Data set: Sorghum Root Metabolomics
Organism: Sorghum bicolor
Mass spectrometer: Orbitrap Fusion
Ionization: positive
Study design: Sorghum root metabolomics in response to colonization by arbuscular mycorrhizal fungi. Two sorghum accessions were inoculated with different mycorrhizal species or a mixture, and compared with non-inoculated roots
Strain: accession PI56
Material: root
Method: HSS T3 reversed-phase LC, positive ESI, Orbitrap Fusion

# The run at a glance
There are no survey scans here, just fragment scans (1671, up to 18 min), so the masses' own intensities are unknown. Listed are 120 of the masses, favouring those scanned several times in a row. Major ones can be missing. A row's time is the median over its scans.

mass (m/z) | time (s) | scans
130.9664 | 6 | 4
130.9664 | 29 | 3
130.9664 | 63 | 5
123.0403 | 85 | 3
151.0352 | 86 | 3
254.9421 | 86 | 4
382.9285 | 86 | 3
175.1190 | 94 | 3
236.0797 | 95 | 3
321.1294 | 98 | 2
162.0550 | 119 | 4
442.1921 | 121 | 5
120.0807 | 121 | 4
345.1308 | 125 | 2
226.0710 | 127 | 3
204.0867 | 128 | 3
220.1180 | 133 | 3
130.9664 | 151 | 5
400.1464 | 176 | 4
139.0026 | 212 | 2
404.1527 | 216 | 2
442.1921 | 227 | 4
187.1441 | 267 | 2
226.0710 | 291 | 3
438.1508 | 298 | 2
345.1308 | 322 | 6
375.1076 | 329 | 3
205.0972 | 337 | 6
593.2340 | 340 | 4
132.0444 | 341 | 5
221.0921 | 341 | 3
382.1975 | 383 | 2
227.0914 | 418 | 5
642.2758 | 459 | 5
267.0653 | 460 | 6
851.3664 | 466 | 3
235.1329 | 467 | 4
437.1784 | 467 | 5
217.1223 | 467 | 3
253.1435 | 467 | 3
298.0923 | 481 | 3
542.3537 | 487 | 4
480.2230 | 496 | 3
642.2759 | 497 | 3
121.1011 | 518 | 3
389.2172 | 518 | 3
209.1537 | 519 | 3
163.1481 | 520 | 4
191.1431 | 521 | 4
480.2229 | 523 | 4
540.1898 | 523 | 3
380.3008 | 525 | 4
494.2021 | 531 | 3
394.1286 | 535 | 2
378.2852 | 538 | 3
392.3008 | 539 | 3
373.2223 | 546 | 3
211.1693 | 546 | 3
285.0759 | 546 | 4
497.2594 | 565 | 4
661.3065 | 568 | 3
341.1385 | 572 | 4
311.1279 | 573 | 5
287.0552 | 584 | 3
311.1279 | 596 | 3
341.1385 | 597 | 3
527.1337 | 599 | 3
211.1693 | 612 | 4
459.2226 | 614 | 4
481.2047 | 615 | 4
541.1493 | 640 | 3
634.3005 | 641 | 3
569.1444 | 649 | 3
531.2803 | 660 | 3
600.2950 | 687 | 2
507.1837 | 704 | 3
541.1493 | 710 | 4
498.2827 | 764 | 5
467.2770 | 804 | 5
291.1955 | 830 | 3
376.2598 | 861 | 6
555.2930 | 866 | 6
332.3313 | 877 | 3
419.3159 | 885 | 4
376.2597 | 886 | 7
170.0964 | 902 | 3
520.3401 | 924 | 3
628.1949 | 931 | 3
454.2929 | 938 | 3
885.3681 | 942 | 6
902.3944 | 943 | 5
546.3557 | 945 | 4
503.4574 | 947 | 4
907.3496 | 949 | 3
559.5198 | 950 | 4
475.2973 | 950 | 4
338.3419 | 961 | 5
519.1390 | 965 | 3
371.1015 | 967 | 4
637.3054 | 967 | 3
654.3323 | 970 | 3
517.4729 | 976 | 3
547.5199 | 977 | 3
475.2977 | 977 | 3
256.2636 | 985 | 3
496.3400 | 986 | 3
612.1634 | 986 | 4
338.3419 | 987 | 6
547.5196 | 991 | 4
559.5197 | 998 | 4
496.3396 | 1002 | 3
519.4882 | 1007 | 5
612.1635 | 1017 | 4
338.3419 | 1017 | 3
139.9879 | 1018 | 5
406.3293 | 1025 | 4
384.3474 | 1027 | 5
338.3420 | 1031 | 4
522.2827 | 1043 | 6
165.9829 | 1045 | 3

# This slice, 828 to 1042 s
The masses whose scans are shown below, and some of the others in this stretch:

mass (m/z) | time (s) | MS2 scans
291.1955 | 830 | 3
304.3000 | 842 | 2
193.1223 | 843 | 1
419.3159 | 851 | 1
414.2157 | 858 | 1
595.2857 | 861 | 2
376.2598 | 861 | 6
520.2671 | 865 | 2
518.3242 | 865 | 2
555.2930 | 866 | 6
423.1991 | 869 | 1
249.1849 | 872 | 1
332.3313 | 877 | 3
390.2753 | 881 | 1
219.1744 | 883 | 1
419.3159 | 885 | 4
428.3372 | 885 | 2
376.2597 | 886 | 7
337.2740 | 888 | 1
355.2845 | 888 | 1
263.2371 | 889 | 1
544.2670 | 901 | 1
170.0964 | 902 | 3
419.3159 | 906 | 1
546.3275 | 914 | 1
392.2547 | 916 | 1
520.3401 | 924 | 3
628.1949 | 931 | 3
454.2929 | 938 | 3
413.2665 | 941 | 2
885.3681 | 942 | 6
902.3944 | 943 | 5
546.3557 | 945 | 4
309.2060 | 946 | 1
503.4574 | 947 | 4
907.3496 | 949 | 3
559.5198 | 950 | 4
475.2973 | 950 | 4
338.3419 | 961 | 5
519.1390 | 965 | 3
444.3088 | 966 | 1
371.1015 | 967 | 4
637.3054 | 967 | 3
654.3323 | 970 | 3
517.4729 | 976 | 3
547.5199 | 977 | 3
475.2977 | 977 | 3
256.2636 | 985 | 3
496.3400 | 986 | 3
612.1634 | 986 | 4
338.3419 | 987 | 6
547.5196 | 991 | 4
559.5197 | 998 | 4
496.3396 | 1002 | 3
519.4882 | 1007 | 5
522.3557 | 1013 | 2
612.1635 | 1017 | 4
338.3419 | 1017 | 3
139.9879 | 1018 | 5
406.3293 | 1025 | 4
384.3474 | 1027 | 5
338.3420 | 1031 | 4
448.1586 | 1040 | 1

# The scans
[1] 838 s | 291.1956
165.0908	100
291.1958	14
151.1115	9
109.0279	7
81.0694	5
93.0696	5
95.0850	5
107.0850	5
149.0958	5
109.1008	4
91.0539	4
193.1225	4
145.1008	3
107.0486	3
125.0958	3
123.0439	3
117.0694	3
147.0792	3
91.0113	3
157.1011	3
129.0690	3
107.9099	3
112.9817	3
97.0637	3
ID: Composition C18H27O3+; not identified further.

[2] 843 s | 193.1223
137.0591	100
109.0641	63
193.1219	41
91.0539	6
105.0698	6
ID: Likely formula C12H16O2 ([M+H]+, ion C12H17O2+).
Possible structures for C12H16O2 [M+H]+ (probability):
  2,2,8-trimethyl-3,4-dihydrochromen-7-ol, Cc1c(O)ccc2c1OC(C)(C)CC2 (17%)
  5-methyl-4-(3-methylbut-2-enyl)benzene-1,3-diol, CC(C)=CCc1c(C)cc(O)cc1O (3%)
  2,2,5-trimethyl-3,4-dihydrochromen-6-ol, Cc1c(O)ccc2c1CCC(C)(C)O2 (3%)
  none of these (77%)

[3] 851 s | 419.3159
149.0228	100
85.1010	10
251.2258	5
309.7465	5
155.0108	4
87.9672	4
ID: Likely formula C26H42O4 ([M+H]+, ion C26H43O4+). Likely class: Benzene and substituted derivatives.

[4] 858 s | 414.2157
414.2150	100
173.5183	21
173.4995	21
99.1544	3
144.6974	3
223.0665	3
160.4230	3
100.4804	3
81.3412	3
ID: Ion formula probably C21H33KN3O3+. This ion alone may not settle the call.

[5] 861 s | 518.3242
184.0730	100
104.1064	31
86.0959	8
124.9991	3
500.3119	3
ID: LPC 18:3, C26H48NO7P, [M+H]+; lysophosphatidylcholine by its class-specific fragments. Double-bond position and branching are not determined.

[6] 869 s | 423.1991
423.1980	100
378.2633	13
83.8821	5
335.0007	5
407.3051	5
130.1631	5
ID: Composition C20H32NaO8+; not identified further. This ion alone may not settle the call.

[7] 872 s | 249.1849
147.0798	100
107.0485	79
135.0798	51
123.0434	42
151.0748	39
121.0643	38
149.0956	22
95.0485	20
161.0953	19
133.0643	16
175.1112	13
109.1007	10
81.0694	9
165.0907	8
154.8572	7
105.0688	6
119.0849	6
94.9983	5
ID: Composition C16H25O2+; not identified further. Likely class: Organooxygen compounds.

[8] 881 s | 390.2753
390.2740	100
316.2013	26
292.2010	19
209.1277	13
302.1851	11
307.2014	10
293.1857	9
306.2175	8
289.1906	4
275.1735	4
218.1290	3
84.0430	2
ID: Likely formula C22H35N3O3 ([M+H]+, ion C22H36N3O3+).
Possible structures for C22H35N3O3 [M+H]+ (probability):
  CCC(C)(C)C(=O)Nc1cc(NC(=O)C(C)(C)C)cc(NC(=O)C(C)(C)C)c1 (15%)
  CC(C)(C)CC(=O)Nc1cc(NC(=O)C(C)(C)C)cc(NC(=O)C(C)(C)C)c1 (9%)
  none of these (76%)

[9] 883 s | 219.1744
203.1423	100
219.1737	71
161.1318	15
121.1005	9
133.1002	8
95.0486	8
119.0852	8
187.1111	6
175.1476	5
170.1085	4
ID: Composition C15H23O+; not identified further. Likely class: Benzene and substituted derivatives.

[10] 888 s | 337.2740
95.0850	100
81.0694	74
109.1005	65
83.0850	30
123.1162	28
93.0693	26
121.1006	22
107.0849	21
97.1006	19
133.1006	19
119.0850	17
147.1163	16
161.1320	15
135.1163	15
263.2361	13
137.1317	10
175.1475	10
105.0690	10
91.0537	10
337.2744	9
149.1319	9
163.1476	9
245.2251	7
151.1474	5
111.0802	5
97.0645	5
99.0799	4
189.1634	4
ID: Composition C21H37O3+; not identified further.

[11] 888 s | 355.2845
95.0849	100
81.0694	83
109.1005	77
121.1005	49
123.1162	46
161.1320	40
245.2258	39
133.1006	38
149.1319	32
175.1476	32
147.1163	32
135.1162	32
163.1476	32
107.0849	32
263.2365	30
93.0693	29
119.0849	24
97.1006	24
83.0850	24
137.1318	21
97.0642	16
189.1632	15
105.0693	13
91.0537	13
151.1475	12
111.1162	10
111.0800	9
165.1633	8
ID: Composition C21H39O4+; not identified further.

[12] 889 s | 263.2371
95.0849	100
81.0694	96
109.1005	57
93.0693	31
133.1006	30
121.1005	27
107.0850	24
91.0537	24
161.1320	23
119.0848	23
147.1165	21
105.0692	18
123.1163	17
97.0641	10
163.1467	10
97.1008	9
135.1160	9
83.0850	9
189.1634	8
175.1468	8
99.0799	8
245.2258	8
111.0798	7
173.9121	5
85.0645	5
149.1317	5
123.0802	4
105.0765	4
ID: Composition C18H31O+; not identified further. Likely class: Fatty Acyls.

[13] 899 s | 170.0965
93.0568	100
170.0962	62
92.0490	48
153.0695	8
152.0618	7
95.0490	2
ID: Composition C12H12N+; not identified further. Likely class: Benzene and substituted derivatives.

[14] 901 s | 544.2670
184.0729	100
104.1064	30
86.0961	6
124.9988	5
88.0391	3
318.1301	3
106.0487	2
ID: By mass alone: 104.1064 C5H14NO+, 86.0961 C5H12N+. Ranked ion formulas (unconfirmed): C26H43NO9P+, score 0.71; C31H39NNaO6+, score 0.12. If right, neutral C26H42NO9P, [M+H]+.

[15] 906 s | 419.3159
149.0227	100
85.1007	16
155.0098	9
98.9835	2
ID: Likely formula C26H42O4 ([M+H]+, ion C26H43O4+). Likely class: Benzene and substituted derivatives.

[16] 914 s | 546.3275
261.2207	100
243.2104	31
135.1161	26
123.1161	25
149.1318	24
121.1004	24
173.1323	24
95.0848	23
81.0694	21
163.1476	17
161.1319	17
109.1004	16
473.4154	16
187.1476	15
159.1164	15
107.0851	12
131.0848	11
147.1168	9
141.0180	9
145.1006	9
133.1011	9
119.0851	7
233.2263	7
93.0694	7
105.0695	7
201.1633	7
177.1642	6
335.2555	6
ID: Likely formula C27H44O10 ([M+NH4]+, ion C27H48NO10+). Likely class: Fatty Acyls.

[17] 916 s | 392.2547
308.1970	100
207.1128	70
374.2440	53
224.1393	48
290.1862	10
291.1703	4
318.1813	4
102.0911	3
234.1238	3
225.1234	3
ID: Likely formula C21H33N3O4 ([M+H]+, ion C21H34N3O4+). Likely class: Benzene and substituted derivatives.
Possible structures for C21H33N3O4 [M+H]+ (probability):
  CC(C)(C)C(=O)Nc1cc(NC(=O)C(C)(C)C)c(O)c(NC(=O)C(C)(C)C)c1 (in silico) (4%)
  CC(C)CC(=O)Nc1cc(NC(=O)CC(C)C)c(O)c(NC(=O)CC(C)C)c1 (in silico) (4%)
  CCCCC(=O)Nc1cc(NC(=O)CCCC)c(O)c(NC(=O)CCCC)c1 (in silico) (3%)
  none of these (89%)

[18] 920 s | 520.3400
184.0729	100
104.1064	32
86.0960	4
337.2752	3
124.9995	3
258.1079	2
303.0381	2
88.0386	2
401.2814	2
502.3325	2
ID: LPC 18:2, C26H50NO7P, [M+H]+; lysophosphatidylcholine by its class-specific fragments. Double-bond position and branching are not determined.

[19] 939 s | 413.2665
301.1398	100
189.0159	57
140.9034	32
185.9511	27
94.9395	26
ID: Tentatively Diisooctyl phthalate, CC(C)CCCCCOC(=O)c1ccccc1C(=O)OCCCCCC(C)C or a related isomer (C24H38O4, [M+Na]+). Likely class: Benzene and substituted derivatives.

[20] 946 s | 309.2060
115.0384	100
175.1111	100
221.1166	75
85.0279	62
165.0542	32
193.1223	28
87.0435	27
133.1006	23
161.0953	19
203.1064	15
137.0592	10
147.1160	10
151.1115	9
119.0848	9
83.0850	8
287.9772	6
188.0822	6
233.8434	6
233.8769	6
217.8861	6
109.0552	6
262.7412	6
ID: Likely formula C18H28O4 ([M+H]+, ion C18H29O4+).

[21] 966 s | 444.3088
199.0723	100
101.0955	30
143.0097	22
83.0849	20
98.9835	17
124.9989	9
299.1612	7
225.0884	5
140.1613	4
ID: Likely formula C20H43O7P ([M+NH4]+, ion C20H47NO7P+).
Possible structures for C20H43O7P [M+NH4]+ (probability):
  CCCCCCOCCOP(=O)(OCCOCCCC)OCCOCCCC (in silico) (10%)
  none of these (90%)

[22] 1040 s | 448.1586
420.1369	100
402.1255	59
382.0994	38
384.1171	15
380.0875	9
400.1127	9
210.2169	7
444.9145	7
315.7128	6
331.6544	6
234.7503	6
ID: Ranked ion formulas (unconfirmed): C26H26NO4S+, score 0.15.

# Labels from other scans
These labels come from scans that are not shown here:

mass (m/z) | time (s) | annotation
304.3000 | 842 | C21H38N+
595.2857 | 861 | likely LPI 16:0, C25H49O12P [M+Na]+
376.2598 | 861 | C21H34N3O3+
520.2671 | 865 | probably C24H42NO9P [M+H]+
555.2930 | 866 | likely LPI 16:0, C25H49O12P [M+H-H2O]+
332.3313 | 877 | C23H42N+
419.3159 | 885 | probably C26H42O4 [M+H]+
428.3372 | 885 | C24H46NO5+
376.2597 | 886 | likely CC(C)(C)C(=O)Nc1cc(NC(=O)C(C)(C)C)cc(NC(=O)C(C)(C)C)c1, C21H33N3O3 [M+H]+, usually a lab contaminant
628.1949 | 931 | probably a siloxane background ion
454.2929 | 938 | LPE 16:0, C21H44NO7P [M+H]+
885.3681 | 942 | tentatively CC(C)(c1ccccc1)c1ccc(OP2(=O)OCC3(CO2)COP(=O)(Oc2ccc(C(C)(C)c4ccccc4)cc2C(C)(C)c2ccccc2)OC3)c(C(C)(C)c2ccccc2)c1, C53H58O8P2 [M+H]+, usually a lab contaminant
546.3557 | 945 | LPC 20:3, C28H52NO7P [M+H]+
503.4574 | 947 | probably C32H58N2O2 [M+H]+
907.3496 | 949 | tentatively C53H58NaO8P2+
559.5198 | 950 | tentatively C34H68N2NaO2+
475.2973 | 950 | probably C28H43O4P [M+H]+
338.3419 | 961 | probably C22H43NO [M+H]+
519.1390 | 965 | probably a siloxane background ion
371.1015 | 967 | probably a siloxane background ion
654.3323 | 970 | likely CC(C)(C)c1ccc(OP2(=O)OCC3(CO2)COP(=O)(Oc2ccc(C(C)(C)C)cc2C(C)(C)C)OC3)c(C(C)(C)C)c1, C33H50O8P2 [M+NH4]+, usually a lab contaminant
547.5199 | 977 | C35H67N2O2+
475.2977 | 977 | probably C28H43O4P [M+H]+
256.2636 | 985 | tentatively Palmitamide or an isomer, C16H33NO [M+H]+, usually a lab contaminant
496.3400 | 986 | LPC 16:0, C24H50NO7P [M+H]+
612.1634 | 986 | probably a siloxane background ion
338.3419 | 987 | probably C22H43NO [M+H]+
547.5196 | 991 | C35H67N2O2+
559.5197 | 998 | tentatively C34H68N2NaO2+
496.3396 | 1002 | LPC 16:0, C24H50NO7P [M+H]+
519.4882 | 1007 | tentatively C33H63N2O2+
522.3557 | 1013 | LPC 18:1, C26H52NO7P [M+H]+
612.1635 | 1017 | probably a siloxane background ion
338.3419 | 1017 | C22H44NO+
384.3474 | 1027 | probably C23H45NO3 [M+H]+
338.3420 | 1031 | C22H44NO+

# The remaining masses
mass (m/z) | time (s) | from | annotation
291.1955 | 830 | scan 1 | C18H27O3+
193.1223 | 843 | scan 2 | probably C12H16O2 [M+H]+
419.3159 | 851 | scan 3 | probably C26H42O4 [M+H]+
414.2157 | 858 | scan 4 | tentatively C21H33KN3O3+
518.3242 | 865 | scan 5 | LPC 18:3, C26H48NO7P [M+H]+
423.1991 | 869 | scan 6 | probably C20H32NaO8+
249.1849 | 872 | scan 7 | C16H25O2+
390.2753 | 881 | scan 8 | probably C22H35N3O3 [M+H]+
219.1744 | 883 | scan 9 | C15H23O+
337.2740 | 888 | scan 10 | C21H37O3+
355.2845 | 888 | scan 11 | C21H39O4+
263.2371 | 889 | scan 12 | C18H31O+
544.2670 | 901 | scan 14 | not assigned
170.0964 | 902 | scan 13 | C12H12N+
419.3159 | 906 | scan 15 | probably C26H42O4 [M+H]+
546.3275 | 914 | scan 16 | probably C27H44O10 [M+NH4]+
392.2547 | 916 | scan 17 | probably C21H33N3O4 [M+H]+
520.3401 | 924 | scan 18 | LPC 18:2, C26H50NO7P [M+H]+
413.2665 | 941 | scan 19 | tentatively Diisooctyl phthalate or an isomer, C24H38O4 [M+Na]+, usually a lab contaminant
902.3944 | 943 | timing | probably [M+NH4]+ of the molecule that gives 885.3681 (C53H58O8P2), usually a lab contaminant
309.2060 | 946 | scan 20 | probably C18H28O4 [M+H]+
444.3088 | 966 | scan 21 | probably C20H43O7P [M+NH4]+
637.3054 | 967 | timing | probably [M+H]+ of the molecule that gives 654.3323 (C33H50O8P2), usually a lab contaminant
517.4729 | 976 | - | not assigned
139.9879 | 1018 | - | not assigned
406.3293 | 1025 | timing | probably [M+Na]+ of the molecule that gives 384.3474 (C23H45NO3)
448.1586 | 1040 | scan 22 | not assigned

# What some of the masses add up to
- At 942 s, 2 masses probably come from one molecule, tentatively CC(C)(c1ccccc1)c1ccc(OP2(=O)OCC3(CO2)COP(=O)(Oc2ccc(C(C)(C)c4ccccc4)cc2C(C)(C)c2ccccc2)OC3)c(C(C)(C)c2ccccc2)c1 (C53H58O8P2), usually a lab contaminant: 885.3681 [M+H]+ and 902.3944 [M+NH4]+.
- At 970 s, 2 masses probably come from one molecule, likely CC(C)(C)c1ccc(OP2(=O)OCC3(CO2)COP(=O)(Oc2ccc(C(C)(C)C)cc2C(C)(C)C)OC3)c(C(C)(C)C)c1 (C33H50O8P2), usually a lab contaminant: 654.3323 [M+NH4]+ and 637.3054 [M+H]+.
- At 1027 s, 2 masses probably come from one molecule, C23H45NO3: 384.3474 [M+H]+ and 406.3293 [M+Na]+.